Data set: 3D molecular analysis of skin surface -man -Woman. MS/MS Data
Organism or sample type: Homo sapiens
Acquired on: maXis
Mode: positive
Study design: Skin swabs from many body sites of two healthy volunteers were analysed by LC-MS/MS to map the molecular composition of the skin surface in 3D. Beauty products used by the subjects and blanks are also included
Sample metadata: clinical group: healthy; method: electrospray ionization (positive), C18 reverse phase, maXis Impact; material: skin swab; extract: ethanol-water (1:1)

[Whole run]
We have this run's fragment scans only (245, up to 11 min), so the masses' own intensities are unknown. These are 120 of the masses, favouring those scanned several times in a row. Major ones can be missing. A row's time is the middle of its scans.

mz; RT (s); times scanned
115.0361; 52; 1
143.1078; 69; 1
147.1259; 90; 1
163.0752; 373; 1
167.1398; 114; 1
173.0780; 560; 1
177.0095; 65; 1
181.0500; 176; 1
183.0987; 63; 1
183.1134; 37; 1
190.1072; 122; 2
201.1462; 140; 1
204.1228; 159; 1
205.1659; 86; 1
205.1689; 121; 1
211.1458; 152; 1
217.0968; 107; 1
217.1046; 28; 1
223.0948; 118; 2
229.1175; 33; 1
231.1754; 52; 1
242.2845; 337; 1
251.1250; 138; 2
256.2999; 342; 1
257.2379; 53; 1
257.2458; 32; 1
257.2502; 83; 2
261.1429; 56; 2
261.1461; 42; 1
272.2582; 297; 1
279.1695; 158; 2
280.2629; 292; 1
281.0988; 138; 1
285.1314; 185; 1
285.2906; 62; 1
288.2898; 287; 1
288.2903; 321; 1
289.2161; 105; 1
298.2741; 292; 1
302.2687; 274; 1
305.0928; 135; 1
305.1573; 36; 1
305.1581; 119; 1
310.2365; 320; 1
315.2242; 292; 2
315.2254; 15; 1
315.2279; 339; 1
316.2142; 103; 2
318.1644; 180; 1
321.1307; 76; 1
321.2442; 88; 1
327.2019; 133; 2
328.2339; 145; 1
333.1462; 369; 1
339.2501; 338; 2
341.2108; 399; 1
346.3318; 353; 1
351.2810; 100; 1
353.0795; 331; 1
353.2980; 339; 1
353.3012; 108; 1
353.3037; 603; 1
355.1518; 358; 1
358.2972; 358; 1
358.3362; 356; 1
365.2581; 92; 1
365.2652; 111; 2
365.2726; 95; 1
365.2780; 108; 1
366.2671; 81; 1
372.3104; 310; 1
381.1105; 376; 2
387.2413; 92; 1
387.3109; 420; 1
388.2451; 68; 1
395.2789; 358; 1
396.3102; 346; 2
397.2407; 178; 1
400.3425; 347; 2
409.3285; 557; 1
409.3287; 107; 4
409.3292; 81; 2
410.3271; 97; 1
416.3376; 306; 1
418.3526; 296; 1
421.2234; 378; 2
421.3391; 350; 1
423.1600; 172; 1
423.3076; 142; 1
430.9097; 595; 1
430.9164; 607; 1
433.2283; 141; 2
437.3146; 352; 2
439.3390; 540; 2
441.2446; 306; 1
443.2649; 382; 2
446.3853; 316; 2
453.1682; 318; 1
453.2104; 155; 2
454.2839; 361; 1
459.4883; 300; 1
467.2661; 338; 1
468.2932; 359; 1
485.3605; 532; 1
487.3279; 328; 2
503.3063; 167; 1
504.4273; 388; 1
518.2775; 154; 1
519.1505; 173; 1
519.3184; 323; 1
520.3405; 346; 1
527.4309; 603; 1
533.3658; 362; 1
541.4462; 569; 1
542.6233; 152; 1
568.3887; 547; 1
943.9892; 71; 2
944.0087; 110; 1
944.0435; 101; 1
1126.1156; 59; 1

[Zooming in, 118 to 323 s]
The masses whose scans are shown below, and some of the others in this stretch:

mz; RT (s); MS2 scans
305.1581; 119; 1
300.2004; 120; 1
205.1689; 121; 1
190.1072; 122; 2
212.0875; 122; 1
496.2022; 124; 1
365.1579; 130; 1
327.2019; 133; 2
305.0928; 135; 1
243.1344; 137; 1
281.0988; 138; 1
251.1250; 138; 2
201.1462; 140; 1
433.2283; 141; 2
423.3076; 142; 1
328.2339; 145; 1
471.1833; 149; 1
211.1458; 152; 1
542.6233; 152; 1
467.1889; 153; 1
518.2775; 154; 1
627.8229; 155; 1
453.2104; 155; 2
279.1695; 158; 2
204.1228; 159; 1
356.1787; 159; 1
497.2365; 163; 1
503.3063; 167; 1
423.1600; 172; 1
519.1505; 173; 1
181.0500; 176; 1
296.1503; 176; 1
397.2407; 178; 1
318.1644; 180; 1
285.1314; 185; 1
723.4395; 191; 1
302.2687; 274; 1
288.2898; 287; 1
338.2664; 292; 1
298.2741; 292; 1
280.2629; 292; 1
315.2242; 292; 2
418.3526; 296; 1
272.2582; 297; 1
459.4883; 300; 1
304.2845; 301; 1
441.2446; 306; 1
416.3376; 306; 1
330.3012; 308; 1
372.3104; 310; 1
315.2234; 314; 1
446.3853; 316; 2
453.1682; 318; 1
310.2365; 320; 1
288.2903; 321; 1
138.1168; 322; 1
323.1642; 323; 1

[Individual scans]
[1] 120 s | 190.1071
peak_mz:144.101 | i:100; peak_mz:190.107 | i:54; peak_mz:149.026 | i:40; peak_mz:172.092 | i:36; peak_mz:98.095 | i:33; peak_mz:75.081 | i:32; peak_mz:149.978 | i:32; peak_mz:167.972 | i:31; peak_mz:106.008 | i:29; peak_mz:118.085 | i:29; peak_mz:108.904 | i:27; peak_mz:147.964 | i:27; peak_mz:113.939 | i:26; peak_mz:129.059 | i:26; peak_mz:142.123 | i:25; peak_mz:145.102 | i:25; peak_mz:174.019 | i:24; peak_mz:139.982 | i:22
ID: Tentative composition C8H16NO4+. Much of the strong signal is not assigned to this ion.

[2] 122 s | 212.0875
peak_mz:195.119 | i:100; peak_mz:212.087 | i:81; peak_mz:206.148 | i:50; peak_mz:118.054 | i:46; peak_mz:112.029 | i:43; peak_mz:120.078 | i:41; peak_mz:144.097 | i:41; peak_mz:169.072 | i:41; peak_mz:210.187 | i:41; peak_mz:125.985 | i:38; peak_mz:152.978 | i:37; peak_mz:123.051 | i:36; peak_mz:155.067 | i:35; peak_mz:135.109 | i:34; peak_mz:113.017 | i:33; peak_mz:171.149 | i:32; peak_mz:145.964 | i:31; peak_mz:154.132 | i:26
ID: Tentative composition C8H15NNaO4+. Another ion of the same compound would help confirm this. Much of the strong signal is not assigned to this ion.

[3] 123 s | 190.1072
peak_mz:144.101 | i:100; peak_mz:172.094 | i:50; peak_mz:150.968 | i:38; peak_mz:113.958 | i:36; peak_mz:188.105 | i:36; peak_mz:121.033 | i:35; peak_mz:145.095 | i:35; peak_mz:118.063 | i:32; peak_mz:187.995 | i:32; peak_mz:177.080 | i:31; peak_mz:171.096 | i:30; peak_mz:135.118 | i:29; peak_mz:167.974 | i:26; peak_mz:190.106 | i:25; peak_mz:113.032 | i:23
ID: Tentative composition C8H16NO4+. This scan alone may not settle the call. Much of the strong signal is not assigned to this ion.

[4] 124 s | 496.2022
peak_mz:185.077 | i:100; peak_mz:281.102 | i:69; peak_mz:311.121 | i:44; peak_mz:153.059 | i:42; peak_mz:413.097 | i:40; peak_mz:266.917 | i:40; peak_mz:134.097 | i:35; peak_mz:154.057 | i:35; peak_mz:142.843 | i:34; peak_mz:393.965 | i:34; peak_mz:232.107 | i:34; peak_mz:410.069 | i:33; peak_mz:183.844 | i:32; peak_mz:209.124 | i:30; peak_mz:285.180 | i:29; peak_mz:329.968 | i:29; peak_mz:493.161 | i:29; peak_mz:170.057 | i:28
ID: Tentative composition C20H34NO13+. This scan alone may not settle the call. Much of the strong signal is not assigned to this ion.

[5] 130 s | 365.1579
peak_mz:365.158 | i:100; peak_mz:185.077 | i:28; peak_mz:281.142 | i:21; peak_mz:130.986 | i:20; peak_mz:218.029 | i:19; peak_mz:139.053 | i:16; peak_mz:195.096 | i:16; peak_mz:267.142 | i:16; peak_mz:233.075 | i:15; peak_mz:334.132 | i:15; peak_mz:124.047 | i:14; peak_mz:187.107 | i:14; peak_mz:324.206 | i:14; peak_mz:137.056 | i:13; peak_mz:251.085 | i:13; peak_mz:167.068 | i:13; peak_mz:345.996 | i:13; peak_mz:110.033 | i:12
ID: Tentative composition C14H30KO8+. Another ion of the same compound would help confirm this. Much of the strong signal is not assigned to this ion.

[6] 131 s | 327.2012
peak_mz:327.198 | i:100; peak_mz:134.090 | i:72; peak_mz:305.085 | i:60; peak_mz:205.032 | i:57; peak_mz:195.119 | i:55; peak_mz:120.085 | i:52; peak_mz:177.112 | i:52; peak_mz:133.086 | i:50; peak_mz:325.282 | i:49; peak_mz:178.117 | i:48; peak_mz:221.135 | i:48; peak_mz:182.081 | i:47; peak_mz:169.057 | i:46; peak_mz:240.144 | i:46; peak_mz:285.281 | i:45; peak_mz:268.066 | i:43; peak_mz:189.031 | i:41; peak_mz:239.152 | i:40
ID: Tentative composition C14H31O8+. Much of the strong signal is not assigned to this ion.

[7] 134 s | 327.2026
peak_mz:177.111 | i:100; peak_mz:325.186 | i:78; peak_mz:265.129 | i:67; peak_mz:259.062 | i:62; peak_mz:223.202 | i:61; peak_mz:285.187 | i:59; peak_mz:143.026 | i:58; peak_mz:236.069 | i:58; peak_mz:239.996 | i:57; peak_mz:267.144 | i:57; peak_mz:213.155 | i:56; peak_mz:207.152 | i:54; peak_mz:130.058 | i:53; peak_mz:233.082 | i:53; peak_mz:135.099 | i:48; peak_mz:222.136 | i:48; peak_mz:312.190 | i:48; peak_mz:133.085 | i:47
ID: [M+H]+ of C14H30O8; best candidate, uncertain: heptaethylene glycol, OCCOCCOCCOCCOCCOCCOCCO. Much of the strong signal is not assigned to this ion.

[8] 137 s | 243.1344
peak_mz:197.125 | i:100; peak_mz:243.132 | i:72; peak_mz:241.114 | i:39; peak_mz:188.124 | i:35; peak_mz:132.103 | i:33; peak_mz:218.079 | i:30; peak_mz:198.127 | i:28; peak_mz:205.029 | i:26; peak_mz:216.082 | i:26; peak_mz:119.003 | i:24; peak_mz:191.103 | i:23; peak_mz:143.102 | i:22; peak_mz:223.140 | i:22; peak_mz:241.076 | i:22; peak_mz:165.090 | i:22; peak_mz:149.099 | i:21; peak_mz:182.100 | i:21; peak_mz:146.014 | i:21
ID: Tentative composition C11H19N2O4+. This scan alone may not settle the call. Much of the strong signal is not assigned to this ion.

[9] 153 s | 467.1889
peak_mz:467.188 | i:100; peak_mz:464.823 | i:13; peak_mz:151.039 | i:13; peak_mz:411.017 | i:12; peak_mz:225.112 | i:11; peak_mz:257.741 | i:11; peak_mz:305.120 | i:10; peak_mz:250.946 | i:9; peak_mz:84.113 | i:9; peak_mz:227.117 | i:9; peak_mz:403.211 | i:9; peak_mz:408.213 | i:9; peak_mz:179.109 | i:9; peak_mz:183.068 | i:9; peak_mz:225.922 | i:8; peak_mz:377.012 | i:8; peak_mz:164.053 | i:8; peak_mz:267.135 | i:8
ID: Tentative composition C21H32NaO10+. Another ion of the same compound would help confirm this.

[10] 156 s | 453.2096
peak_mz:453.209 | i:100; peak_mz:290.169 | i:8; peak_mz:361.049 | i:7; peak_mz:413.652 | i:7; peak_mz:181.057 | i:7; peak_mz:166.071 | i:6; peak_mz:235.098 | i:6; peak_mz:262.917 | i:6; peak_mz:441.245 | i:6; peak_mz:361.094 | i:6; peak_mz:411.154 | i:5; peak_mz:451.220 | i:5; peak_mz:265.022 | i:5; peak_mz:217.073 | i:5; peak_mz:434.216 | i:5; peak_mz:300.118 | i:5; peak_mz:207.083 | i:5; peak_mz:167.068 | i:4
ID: Tentative composition C18H38KO10+. Another ion of the same compound would help confirm this.

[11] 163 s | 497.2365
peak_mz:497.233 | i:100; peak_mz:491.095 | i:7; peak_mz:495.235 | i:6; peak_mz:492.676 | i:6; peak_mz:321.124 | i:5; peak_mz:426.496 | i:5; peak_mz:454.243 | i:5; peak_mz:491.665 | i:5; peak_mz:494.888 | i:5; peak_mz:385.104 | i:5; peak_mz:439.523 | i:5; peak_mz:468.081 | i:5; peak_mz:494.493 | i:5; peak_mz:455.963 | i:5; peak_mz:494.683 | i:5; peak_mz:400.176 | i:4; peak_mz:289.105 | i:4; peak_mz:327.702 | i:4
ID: Tentative composition C20H42KO11+. Another ion of the same compound would help confirm this.

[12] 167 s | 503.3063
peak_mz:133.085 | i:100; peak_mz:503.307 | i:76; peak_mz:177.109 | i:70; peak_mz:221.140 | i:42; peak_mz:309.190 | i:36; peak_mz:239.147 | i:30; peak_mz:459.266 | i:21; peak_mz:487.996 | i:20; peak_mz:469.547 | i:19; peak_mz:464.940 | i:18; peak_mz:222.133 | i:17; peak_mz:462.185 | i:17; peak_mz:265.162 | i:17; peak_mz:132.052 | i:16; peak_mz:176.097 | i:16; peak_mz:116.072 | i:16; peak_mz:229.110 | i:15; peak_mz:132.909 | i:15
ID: Likely undecaethylene glycol, OCCOCCOCCOCCOCCOCCOCCOCCOCCOCCOCCO (C22H46O12, [M+H]+). Much of the strong signal is not assigned to this ion.

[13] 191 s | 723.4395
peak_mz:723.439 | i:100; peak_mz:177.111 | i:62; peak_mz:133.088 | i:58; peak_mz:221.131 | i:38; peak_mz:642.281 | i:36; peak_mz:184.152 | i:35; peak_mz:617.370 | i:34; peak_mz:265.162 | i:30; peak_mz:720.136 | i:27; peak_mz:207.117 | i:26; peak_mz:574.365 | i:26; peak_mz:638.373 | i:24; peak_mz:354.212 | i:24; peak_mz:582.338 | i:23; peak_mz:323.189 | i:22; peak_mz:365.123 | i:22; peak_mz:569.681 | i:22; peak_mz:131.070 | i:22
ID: Likely HO-PEG16-OH, OCCOCCOCCOCCOCCOCCOCCOCCOCCOCCOCCOCCOCCOCCOCCOCCO (C32H66O17, [M+H]+).

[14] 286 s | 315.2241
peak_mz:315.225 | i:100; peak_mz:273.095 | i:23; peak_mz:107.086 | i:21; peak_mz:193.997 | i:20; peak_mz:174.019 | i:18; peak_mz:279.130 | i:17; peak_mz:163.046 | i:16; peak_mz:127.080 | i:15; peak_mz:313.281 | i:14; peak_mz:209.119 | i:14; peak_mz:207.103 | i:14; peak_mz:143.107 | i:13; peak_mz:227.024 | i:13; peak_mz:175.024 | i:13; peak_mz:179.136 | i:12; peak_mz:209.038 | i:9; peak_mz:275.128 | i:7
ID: Tentative composition C14H32N2NaO4+. Another ion of the same compound would help confirm this.

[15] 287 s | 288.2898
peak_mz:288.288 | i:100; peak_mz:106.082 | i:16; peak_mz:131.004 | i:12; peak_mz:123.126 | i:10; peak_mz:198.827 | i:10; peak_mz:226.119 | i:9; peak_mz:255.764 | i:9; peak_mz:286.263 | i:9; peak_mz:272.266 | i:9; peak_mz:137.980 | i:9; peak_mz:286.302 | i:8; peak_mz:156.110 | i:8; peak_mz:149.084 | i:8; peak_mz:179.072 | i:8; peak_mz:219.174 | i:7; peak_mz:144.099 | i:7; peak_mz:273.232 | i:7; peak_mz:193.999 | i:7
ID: Tentative composition C17H38NO2+. This scan alone may not settle the call.

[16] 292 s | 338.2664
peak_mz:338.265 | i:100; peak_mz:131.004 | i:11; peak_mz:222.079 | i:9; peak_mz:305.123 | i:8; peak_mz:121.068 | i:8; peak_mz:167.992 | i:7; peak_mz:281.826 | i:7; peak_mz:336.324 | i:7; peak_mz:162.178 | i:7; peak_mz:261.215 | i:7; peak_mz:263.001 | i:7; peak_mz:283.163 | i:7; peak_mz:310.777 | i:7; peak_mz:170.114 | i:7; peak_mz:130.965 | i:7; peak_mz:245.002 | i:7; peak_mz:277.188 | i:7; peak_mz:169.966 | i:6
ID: Tentative composition C18H37NNaO3+. Another ion of the same compound would help confirm this.

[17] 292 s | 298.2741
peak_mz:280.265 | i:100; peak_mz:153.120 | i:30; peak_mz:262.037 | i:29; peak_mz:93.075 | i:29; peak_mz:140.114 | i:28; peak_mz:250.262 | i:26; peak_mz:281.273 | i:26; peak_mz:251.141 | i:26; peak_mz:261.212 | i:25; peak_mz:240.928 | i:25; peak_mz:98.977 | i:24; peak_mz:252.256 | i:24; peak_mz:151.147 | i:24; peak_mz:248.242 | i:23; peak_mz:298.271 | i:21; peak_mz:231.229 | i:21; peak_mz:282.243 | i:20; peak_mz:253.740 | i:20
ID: Ion formula C18H36NO2+; adduct and structure open. Much of the strong signal is not assigned to this ion.

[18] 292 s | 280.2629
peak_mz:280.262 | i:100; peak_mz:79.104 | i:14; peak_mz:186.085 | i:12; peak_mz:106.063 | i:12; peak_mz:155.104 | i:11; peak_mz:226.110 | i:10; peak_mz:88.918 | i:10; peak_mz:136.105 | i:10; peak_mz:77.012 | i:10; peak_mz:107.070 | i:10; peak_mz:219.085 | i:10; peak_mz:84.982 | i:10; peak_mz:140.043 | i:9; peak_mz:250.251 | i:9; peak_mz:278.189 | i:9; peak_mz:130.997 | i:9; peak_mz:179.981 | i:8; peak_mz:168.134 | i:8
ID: Ion formula C18H34NO+; adduct and structure open. Another ion of the same compound would help confirm this.

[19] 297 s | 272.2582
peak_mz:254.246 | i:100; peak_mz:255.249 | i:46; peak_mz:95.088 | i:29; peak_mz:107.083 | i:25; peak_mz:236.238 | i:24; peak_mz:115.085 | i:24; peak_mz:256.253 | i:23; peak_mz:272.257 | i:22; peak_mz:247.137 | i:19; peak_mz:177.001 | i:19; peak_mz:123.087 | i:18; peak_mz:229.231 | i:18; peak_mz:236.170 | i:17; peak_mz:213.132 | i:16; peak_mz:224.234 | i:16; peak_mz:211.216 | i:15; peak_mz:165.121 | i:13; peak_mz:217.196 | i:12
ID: Tentative composition C16H34NO2+. Much of the strong signal is not assigned to this ion.

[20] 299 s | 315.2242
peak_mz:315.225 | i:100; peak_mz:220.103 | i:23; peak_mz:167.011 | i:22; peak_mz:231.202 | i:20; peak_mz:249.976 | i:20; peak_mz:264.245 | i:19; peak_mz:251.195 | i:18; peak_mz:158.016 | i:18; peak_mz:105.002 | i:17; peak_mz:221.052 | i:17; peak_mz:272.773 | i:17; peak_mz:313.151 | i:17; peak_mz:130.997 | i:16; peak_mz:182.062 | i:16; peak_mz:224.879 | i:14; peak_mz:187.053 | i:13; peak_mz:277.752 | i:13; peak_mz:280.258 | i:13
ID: Tentative composition C14H32N2NaO4+. Another ion of the same compound would help confirm this. Much of the strong signal is not assigned to this ion.

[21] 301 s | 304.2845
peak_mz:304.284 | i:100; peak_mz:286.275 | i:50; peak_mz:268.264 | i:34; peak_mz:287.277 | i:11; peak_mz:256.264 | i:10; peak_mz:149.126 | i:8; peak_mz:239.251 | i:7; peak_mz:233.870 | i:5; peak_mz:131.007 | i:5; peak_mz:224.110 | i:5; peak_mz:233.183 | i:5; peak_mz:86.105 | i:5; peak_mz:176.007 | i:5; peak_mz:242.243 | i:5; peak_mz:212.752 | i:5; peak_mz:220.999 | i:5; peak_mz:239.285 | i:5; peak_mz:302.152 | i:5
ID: Tentative composition C17H38NO3+. Confidence 0.84.
Annotated peaks: 256.264 = C16H34NO+; 268.264 = C17H34NO+; 286.275 = C17H36NO2+; 304.284 = C17H38NO3+ (precursor)

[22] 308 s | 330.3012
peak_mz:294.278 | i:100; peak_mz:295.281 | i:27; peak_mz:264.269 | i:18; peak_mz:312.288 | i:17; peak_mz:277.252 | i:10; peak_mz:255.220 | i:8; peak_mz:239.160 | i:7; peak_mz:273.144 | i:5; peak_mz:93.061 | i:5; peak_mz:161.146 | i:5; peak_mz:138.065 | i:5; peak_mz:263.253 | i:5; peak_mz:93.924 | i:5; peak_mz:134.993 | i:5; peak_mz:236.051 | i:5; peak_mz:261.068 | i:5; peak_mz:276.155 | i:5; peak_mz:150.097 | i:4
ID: Tentative composition C19H40NO3+. Confidence 0.86.
Annotated peaks: 264.269 = C18H34N+; 277.252 = C19H33O+; 294.278 = C19H36NO+; 312.288 = C19H38NO2+
Chance of each structure for C19H39NO3 [M+H]+: 3,4-dihydroxy-N-pentadecylbutanamide, CCCCCCCCCCCCCCCNC(=O)CC(O)CO, p=0.13; CCCCCCCCCCCCCCC(O)CC(=O)NCCO (in silico), p=0.03; other, p=0.84

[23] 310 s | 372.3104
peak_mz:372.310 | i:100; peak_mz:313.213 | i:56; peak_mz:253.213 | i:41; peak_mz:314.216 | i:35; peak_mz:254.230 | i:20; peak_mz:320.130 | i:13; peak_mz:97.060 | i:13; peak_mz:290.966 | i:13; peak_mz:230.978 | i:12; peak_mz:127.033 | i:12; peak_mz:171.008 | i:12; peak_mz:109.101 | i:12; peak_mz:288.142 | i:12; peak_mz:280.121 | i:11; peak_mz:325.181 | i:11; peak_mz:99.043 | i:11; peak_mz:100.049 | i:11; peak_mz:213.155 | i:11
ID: Tentative composition C21H42NO4+. Much of the strong signal is not assigned to this ion.

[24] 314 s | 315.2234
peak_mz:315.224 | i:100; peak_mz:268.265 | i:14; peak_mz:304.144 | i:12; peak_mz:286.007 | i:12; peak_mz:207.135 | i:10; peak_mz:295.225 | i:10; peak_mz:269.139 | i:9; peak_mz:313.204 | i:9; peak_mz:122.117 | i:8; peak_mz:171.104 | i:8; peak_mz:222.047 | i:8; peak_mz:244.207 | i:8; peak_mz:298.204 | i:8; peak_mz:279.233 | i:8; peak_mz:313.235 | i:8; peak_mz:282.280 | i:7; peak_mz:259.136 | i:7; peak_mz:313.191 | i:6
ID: Tentative composition C14H32N2NaO4+. Another ion of the same compound would help confirm this.

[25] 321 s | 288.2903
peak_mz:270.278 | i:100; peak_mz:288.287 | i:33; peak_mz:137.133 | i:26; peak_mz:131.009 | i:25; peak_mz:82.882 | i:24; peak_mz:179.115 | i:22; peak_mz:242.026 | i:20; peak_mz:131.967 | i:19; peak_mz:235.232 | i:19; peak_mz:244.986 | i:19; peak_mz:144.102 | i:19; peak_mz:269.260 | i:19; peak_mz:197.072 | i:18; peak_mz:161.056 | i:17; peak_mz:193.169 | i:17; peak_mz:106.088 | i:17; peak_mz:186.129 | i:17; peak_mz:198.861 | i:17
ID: Tentative composition C17H38NO2+. Much of the strong signal is not assigned to this ion.

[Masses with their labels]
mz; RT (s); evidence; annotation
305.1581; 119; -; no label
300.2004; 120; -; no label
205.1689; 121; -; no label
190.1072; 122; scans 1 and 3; tentatively C8H16NO4+ (the spectrum may be mixed)
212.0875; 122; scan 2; tentatively C8H15NNaO4+ (the spectrum may be mixed)
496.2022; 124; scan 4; tentatively C20H34NO13+ (the spectrum may be mixed)
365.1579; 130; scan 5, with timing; probably [M+K]+ of the molecule that gives 327.2019 (tentatively heptaethylene glycol), usually a lab contaminant
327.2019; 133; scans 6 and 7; tentatively heptaethylene glycol, C14H30O8 [M+H]+ (the spectrum may be mixed), usually a lab contaminant
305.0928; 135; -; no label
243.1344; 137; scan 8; tentatively C11H19N2O4+ (the spectrum may be mixed)
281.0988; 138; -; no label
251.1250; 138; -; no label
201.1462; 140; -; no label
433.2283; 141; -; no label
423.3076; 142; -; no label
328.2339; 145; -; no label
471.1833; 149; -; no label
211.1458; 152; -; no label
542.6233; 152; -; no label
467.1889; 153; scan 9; tentatively C21H32NaO10+
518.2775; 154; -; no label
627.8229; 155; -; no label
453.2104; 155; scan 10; tentatively C18H38KO10+
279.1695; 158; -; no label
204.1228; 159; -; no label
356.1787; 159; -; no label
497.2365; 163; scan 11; tentatively C20H42KO11+
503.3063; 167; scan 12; likely undecaethylene glycol, C22H46O12 [M+H]+ (the spectrum may be mixed), usually a lab contaminant
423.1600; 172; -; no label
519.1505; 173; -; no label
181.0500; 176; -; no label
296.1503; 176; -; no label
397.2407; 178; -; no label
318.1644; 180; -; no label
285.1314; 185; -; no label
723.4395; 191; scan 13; likely HO-PEG16-OH, C32H66O17 [M+H]+, usually a lab contaminant
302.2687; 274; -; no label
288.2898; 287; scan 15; tentatively C17H38NO2+
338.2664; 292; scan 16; tentatively C18H37NNaO3+
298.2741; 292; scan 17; probably C18H36NO2+ (the spectrum may be mixed)
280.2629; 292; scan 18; probably C18H34NO+
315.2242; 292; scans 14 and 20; tentatively C14H32N2NaO4+
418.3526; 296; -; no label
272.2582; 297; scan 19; tentatively C16H34NO2+ (the spectrum may be mixed)
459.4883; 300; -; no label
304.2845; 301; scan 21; tentatively C17H38NO3+
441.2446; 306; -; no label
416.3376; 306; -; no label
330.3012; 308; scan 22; tentatively C19H40NO3+
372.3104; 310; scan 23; tentatively C21H42NO4+ (the spectrum may be mixed)
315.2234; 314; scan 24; tentatively C14H32N2NaO4+
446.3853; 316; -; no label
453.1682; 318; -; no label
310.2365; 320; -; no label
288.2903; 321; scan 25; tentatively C17H38NO2+ (the spectrum may be mixed)
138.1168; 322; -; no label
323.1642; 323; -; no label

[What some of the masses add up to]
- At 133 s, 2 masses probably come from one molecule, tentatively heptaethylene glycol (C14H30O8), usually a lab contaminant: 327.2019 [M+H]+ and 365.1579 [M+K]+.